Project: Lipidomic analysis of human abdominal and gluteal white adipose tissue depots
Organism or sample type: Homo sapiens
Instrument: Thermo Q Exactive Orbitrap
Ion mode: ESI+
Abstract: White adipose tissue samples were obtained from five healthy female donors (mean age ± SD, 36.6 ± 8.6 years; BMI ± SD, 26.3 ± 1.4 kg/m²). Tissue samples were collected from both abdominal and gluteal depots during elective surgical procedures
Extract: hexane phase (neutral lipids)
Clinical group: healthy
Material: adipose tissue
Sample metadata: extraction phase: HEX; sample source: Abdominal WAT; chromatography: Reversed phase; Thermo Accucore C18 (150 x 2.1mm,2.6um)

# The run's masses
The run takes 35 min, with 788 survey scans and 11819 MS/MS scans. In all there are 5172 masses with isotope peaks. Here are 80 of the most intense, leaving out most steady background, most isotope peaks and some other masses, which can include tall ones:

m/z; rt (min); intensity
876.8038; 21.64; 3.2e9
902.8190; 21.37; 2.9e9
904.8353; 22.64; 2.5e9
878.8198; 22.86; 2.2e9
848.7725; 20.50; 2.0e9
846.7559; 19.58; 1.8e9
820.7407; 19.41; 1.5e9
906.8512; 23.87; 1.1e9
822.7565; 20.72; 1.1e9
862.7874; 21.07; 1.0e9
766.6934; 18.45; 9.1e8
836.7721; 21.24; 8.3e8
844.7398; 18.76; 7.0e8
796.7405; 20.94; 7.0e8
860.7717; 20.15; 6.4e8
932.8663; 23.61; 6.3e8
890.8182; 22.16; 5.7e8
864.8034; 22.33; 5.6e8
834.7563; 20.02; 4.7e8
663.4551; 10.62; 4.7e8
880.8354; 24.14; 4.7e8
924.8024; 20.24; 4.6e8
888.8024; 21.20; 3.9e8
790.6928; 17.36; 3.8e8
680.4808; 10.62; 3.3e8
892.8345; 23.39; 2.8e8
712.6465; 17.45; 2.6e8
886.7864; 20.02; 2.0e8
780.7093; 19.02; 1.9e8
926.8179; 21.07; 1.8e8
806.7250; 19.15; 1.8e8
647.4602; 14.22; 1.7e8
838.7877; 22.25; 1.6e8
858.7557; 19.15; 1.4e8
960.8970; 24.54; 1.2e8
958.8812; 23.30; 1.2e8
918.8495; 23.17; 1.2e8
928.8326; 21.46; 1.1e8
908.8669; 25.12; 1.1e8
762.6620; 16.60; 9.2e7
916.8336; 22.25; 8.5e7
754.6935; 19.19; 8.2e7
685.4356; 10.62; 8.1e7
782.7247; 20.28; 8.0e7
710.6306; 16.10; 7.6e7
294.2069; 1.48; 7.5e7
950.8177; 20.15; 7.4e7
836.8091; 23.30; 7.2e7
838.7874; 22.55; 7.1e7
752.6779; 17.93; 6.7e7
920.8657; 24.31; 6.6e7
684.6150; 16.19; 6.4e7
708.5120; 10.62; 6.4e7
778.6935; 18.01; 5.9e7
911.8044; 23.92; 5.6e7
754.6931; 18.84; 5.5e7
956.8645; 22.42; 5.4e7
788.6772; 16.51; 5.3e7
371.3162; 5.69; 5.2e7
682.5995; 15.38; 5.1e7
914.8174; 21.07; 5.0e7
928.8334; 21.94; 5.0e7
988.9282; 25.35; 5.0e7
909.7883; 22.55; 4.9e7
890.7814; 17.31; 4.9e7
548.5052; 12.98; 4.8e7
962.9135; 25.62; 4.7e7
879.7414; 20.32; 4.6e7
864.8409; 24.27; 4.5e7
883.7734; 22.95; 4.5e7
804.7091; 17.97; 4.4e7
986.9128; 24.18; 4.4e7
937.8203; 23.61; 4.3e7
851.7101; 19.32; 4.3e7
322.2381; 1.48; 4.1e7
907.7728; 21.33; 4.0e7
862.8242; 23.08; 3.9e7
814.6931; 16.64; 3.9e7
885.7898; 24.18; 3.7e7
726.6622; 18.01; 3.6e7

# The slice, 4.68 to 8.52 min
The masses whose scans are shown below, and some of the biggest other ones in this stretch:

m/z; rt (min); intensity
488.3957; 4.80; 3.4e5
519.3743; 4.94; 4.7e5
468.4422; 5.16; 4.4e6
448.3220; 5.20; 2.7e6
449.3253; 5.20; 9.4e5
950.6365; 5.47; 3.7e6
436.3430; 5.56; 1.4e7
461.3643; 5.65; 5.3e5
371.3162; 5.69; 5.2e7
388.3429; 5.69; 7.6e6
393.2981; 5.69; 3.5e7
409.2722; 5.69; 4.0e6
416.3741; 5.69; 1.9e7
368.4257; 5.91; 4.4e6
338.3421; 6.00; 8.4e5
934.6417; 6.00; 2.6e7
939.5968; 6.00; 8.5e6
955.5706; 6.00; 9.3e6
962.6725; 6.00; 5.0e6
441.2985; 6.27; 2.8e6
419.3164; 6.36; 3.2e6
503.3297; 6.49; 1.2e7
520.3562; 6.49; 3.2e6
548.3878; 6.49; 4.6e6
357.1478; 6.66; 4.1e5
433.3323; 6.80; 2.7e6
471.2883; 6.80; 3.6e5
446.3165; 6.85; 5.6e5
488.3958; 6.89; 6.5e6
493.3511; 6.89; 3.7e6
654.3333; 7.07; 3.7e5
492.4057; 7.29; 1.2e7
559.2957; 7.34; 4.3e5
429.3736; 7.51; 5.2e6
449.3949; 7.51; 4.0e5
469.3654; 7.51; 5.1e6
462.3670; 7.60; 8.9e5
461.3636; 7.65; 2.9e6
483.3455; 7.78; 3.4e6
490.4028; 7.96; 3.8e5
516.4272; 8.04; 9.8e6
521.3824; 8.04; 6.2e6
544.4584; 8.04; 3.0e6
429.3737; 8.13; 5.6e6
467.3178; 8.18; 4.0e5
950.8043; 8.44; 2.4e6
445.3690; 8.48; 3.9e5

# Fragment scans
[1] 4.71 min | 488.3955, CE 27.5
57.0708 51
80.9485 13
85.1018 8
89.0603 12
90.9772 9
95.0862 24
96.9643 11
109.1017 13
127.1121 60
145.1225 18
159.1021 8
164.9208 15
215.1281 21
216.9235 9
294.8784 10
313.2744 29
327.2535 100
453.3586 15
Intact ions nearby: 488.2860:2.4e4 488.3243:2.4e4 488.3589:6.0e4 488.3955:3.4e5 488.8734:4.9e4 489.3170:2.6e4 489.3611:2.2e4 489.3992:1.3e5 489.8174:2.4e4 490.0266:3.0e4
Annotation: Tentative composition C27H54NO6+.
Assigned peaks: 57.0708: C4H9+; 85.1018: C6H13+; 95.0862: C7H11+; 109.1017: C8H13+; 127.1121: C8H15O+; 145.1225: C8H17O2+; 159.1021: C8H15O3+; 215.1281: C11H19O4+; 313.2744: C19H37O3+; 327.2535: C19H35O4+; 453.3586: C27H49O5+ loss of H2O + NH3

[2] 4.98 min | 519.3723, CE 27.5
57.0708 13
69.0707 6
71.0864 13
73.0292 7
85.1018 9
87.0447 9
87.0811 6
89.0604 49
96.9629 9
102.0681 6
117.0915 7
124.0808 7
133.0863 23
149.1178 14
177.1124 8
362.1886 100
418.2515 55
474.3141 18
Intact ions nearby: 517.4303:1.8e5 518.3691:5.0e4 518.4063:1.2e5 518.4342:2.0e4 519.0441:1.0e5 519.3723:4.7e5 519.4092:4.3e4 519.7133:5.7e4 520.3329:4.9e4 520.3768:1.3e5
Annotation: By mass alone: 133.0863 C6H13O3+, 117.0915 C6H13O2+, 89.0604 C4H9O2+, 87.0811 C5H11O+, 87.0447 C4H7O2+, 85.1018 C6H13+, 73.0292 C3H5O2+, 71.0864 C5H11+, 69.0707 C5H9+. Formula: undetermined. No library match.

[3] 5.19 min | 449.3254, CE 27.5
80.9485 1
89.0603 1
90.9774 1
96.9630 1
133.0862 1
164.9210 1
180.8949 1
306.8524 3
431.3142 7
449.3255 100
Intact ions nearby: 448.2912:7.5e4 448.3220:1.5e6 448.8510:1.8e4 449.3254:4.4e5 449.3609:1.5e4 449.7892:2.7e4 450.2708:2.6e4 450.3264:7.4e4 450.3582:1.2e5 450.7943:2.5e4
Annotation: By mass alone: 133.0862 C6H13O3+, 89.0603 C4H9O2+. Formula: undetermined. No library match.

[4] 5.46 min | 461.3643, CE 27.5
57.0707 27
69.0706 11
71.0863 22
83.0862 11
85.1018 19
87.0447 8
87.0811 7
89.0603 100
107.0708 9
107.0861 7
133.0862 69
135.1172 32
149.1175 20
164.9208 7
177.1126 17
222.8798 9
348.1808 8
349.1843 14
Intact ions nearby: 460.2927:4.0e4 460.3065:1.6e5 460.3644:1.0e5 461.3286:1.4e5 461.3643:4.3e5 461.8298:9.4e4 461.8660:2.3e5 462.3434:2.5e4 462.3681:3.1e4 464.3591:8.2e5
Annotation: By mass alone: 133.0862 C6H13O3+, 107.0861 C8H11+, 107.0708 C4H11O3+, 89.0603 C4H9O2+, 87.0811 C5H11O+, 87.0447 C4H7O2+, 85.1018 C6H13+, 83.0862 C6H11+, 71.0863 C5H11+, 69.0706 C5H9+, 57.0707 C4H9+. Formula: undetermined. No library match.

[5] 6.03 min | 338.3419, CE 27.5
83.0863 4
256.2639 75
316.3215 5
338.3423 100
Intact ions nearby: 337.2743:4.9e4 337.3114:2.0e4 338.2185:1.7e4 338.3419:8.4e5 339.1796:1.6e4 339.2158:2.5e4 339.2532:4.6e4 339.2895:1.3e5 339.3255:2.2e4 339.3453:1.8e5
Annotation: Likely formula C22H43NO ([M+H]+, ion C22H44NO+).
Assigned peaks: 83.0863: C6H11+; 256.2639: C16H34NO+ loss of C6H10; 338.3423: C22H44NO+ (precursor)
Structure candidates for C22H43NO [M+H]+, most likely first: N-cyclohexylhexadecanamide, CCCCCCCCCCCCCCCC(=O)NC1CCCCC1 0.11; none of these 0.89

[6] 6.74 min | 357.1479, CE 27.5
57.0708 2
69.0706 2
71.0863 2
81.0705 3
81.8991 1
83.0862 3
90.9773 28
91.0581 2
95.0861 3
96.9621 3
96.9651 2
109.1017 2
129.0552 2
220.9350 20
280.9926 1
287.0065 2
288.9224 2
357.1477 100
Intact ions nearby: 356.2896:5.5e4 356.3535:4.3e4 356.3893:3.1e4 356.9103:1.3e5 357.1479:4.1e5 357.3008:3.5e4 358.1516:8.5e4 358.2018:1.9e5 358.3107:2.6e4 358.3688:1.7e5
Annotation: By mass alone: 129.0552 C6H9O3+, 109.1017 C8H13+, 95.0861 C7H11+, 83.0862 C6H11+, 81.0705 C6H9+, 71.0863 C5H11+, 69.0706 C5H9+. Formula: undetermined. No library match.

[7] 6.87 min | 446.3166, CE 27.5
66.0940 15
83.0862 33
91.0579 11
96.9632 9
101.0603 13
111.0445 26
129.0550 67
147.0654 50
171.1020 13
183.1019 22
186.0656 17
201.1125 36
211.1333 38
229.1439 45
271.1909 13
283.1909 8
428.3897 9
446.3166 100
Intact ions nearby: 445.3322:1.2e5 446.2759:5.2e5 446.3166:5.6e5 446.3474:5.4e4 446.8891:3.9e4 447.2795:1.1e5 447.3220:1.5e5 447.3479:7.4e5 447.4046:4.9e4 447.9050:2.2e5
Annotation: By mass alone: 129.0550 C6H9O3+, 111.0445 C6H7O2+, 101.0603 C5H9O2+, 83.0862 C6H11+. Formula: undetermined. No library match. The spectrum may be mixed.

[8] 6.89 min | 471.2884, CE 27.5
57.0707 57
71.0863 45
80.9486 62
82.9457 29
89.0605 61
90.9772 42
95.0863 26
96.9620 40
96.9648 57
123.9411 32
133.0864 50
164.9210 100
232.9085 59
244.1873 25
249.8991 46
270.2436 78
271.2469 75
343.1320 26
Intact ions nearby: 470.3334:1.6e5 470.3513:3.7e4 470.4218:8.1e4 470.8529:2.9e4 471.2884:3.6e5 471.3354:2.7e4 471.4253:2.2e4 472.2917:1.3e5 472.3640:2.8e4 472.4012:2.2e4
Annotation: Tentative composition C27H44KO4+. This ion alone may not settle the call. Much of the strong signal is not assigned to this ion.

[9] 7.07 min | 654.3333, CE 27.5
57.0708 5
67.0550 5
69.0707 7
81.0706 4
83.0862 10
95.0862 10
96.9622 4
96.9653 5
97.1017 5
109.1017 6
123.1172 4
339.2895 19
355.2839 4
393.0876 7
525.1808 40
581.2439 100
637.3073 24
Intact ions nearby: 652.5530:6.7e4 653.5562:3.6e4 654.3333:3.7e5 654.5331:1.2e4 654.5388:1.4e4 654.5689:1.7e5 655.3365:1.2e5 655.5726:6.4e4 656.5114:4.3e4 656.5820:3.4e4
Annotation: Tentative composition C33H54NO8P2+. This spectrum alone may not be enough to confirm it.
Assigned peaks: 57.0708: C4H9+; 67.0550: C5H7+; 69.0707: C5H9+; 81.0706: C6H9+; 83.0862: C6H11+; 95.0862: C7H11+; 97.1017: C7H13+; 109.1017: C8H13+; 393.0876: C15H23O8P2+; 525.1808: C25H35O8P2+; 581.2439: C29H43O8P2+ loss of C4H11N; 637.3073: C33H51O8P2+ loss of NH3
Structure candidates for C33H50O8P2 [M+NH4]+, most likely first: CC(C)(C)c1ccc(OP2(=O)OCC3(CO2)COP(=O)(Oc2ccc(C(C)(C)C)cc2C(C)(C)C)OC3)c(C(C)(C)C)c1 0.34; none of these 0.66

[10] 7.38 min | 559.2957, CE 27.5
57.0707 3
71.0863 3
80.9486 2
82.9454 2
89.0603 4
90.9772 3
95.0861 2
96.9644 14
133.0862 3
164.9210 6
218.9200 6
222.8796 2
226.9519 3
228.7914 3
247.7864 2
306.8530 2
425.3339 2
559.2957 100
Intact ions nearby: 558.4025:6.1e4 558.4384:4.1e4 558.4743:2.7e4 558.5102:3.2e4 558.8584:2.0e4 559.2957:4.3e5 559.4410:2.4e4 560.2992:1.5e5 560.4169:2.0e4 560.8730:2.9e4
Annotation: Tentative composition C33H45NaO4P+. This ion alone may not settle the call.

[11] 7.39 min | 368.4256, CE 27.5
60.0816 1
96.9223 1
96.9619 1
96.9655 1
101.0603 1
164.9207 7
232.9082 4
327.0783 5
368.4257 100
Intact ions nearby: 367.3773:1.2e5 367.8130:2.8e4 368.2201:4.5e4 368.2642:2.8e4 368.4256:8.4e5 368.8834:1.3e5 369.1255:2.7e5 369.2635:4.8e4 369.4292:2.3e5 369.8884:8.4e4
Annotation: Tentative composition C25H54N+.

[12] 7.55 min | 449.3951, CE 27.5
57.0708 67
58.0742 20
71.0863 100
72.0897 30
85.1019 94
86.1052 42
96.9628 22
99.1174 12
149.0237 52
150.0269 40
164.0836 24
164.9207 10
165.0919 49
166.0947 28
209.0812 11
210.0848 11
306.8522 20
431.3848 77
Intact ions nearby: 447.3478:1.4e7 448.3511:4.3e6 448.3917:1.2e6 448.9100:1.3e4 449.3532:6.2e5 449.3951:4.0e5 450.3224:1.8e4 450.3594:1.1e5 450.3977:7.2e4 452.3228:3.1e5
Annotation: Losses from the precursor: H2O to 431.3848. By mass alone: 99.1174 C7H15+, 85.1019 C6H13+, 71.0863 C5H11+. Formula: undetermined. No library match. The spectrum may be mixed.

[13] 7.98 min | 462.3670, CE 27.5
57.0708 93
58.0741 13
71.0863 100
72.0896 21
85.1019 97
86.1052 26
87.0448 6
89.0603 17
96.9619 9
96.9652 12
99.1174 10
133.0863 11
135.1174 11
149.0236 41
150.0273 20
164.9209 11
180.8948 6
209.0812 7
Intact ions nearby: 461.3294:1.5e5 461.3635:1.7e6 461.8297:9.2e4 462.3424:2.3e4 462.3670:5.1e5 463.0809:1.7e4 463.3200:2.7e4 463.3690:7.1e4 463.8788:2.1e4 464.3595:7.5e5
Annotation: Tentative composition C29H49O4+. The selected precursor is its M+1 isotope peak.

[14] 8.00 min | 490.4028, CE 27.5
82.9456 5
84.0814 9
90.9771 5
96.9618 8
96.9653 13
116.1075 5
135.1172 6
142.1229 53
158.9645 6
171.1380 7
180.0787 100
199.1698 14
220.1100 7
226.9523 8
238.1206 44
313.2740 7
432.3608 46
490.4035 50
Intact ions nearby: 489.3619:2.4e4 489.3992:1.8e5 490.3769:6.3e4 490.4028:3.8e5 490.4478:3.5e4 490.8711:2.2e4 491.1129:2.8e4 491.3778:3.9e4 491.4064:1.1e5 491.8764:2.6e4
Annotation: Tentative composition C27H54NO6+. The selected precursor is its M+2 isotope peak.

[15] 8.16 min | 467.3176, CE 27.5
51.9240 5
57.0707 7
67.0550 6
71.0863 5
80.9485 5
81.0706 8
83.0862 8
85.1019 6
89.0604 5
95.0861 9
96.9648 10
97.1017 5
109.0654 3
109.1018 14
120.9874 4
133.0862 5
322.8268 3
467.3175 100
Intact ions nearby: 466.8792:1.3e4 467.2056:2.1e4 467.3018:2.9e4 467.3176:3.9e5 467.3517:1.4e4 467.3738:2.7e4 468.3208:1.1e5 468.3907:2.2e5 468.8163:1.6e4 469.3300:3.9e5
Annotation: By mass alone: 133.0862 C6H13O3+, 109.1018 C8H13+, 109.0654 C7H9O+, 97.1017 C7H13+, 95.0861 C7H11+, 89.0604 C4H9O2+, 85.1019 C6H13+, 83.0862 C6H11+, 81.0706 C6H9+, 71.0863 C5H11+, 67.0550 C5H7+, 57.0707 C4H9+. Formula: undetermined. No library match.

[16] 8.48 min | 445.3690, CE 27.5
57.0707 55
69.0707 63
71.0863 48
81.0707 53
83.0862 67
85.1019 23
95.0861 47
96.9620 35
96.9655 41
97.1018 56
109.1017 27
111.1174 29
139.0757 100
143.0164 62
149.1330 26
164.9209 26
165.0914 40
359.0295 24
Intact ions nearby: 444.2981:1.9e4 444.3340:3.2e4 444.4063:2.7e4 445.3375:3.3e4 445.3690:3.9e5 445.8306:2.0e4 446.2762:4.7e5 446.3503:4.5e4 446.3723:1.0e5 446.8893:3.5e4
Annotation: Tentative composition C29H49O3+.
Assigned peaks: 57.0707: C4H9+; 69.0707: C5H9+; 71.0863: C5H11+; 81.0707: C6H9+; 83.0862: C6H11+; 85.1019: C6H13+; 95.0861: C7H11+; 97.1018: C7H13+; 109.1017: C8H13+; 111.1174: C8H15+; 139.0757: C8H11O2+; 165.0914: C10H13O2+
Structure candidates for C29H48O3 [M+H]+, most likely first: CCCCCCCCCCCCCCCCCCC=CC(=O)c1ccc(OC)c(OC)c1 (in silico) 0.13; none of these 0.87

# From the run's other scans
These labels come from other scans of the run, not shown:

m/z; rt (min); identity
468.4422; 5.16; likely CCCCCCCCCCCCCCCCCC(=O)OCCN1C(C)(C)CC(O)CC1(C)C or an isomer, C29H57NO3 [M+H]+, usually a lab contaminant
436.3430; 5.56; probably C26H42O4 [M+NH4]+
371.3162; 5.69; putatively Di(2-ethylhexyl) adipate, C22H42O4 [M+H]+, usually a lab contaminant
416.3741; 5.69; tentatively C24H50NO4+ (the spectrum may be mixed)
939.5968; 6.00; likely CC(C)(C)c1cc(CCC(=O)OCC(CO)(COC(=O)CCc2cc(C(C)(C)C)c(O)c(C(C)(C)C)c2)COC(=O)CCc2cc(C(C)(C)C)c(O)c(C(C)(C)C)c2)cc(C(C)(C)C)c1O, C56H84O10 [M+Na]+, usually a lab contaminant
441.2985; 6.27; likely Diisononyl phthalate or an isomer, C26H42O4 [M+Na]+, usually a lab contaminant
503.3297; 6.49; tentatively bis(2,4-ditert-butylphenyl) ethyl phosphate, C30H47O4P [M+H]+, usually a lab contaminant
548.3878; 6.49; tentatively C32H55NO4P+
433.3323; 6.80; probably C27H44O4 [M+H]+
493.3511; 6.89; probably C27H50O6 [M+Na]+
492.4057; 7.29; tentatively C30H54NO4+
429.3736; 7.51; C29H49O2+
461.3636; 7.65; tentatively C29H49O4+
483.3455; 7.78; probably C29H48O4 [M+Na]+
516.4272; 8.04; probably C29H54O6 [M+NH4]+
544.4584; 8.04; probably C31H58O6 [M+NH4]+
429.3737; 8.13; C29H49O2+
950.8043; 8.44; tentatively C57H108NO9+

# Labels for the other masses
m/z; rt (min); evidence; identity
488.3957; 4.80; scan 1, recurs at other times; tentatively C27H54NO6+ (perhaps background, or a peak's tail)
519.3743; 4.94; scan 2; not assigned
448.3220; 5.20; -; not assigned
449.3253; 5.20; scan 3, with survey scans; probably an isotope peak of 448.3220
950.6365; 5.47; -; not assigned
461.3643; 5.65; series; likely an ethoxylated polymer, one of a series 44.026 Da apart in neutral mass
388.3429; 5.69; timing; probably [M+NH4]+ of the molecule that gives 371.3162 (putatively Di(2-ethylhexyl) adipate), usually a lab contaminant
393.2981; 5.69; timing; probably [M+Na]+ of the molecule that gives 371.3162 (putatively Di(2-ethylhexyl) adipate), usually a lab contaminant
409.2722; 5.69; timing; probably [M+K]+ of the molecule that gives 371.3162 (putatively Di(2-ethylhexyl) adipate), usually a lab contaminant
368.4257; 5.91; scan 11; tentatively C25H54N+
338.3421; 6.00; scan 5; probably C22H43NO [M+H]+
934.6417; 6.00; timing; probably [M+NH4]+ of the molecule that gives 939.5968 (C56H84O10), usually a lab contaminant
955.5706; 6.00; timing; probably [M+K]+ of the molecule that gives 939.5968 (C56H84O10), usually a lab contaminant
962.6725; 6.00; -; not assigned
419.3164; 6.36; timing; probably [M+H]+ of the molecule that gives 441.2985 (likely Diisononyl phthalate or an isomer), usually a lab contaminant
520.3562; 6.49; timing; probably [M+NH4]+ of the molecule that gives 503.3297 (tentatively bis(2,4-ditert-butylphenyl) ethyl phosphate), usually a lab contaminant
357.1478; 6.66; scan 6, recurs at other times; not assigned (perhaps background, or a peak's tail)
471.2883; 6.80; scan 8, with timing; probably [M+K]+ of the molecule that gives 433.3323 (C27H44O4)
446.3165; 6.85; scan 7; not assigned
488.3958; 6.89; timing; probably [M+NH4]+ of the molecule that gives 493.3511 (C27H50O6)
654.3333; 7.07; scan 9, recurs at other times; tentatively C33H54NO8P2+ (perhaps background, or a peak's tail)
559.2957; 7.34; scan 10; tentatively C33H45NaO4P+
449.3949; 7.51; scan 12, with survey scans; probably an isotope peak of 448.3916
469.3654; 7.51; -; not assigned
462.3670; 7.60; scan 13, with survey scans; probably an isotope peak of 461.3636
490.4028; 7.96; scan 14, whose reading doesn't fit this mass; not assigned
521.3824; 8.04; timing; probably [M+Na]+ of the molecule that gives 516.4272 (C29H54O6)
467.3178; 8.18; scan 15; not assigned
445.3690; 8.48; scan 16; tentatively C29H49O3+

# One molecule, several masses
- At 5.69 min, 4 masses probably come from one molecule, putatively Di(2-ethylhexyl) adipate (C22H42O4), usually a lab contaminant: 371.3162 [M+H]+, 393.2981 [M+Na]+, 388.3429 [M+NH4]+ and 409.2722 [M+K]+.
- At 6.00 min, 3 masses probably come from one molecule, likely CC(C)(C)c1cc(CCC(=O)OCC(CO)(COC(=O)CCc2cc(C(C)(C)C)c(O)c(C(C)(C)C)c2)COC(=O)CCc2cc(C(C)(C)C)c(O)c(C(C)(C)C)c2)cc(C(C)(C)C)c1O (C56H84O10), usually a lab contaminant: 939.5968 [M+Na]+, 934.6417 [M+NH4]+ and 955.5706 [M+K]+.
- At 6.27 min, 2 masses probably come from one molecule, likely Diisononyl phthalate or an isomer (C26H42O4), usually a lab contaminant: 441.2985 [M+Na]+ and 419.3164 [M+H]+.
- At 6.49 min, 2 masses probably come from one molecule, tentatively bis(2,4-ditert-butylphenyl) ethyl phosphate (C30H47O4P), usually a lab contaminant: 503.3297 [M+H]+ and 520.3562 [M+NH4]+.
- At 6.80 min, 2 masses probably come from one molecule, C27H44O4: 433.3323 [M+H]+ and 471.2883 [M+K]+.
- At 6.89 min, 2 masses probably come from one molecule, C27H50O6: 493.3511 [M+Na]+ and 488.3958 [M+NH4]+.
- At 8.04 min, 2 masses probably come from one molecule, C29H54O6: 516.4272 [M+NH4]+ and 521.3824 [M+Na]+.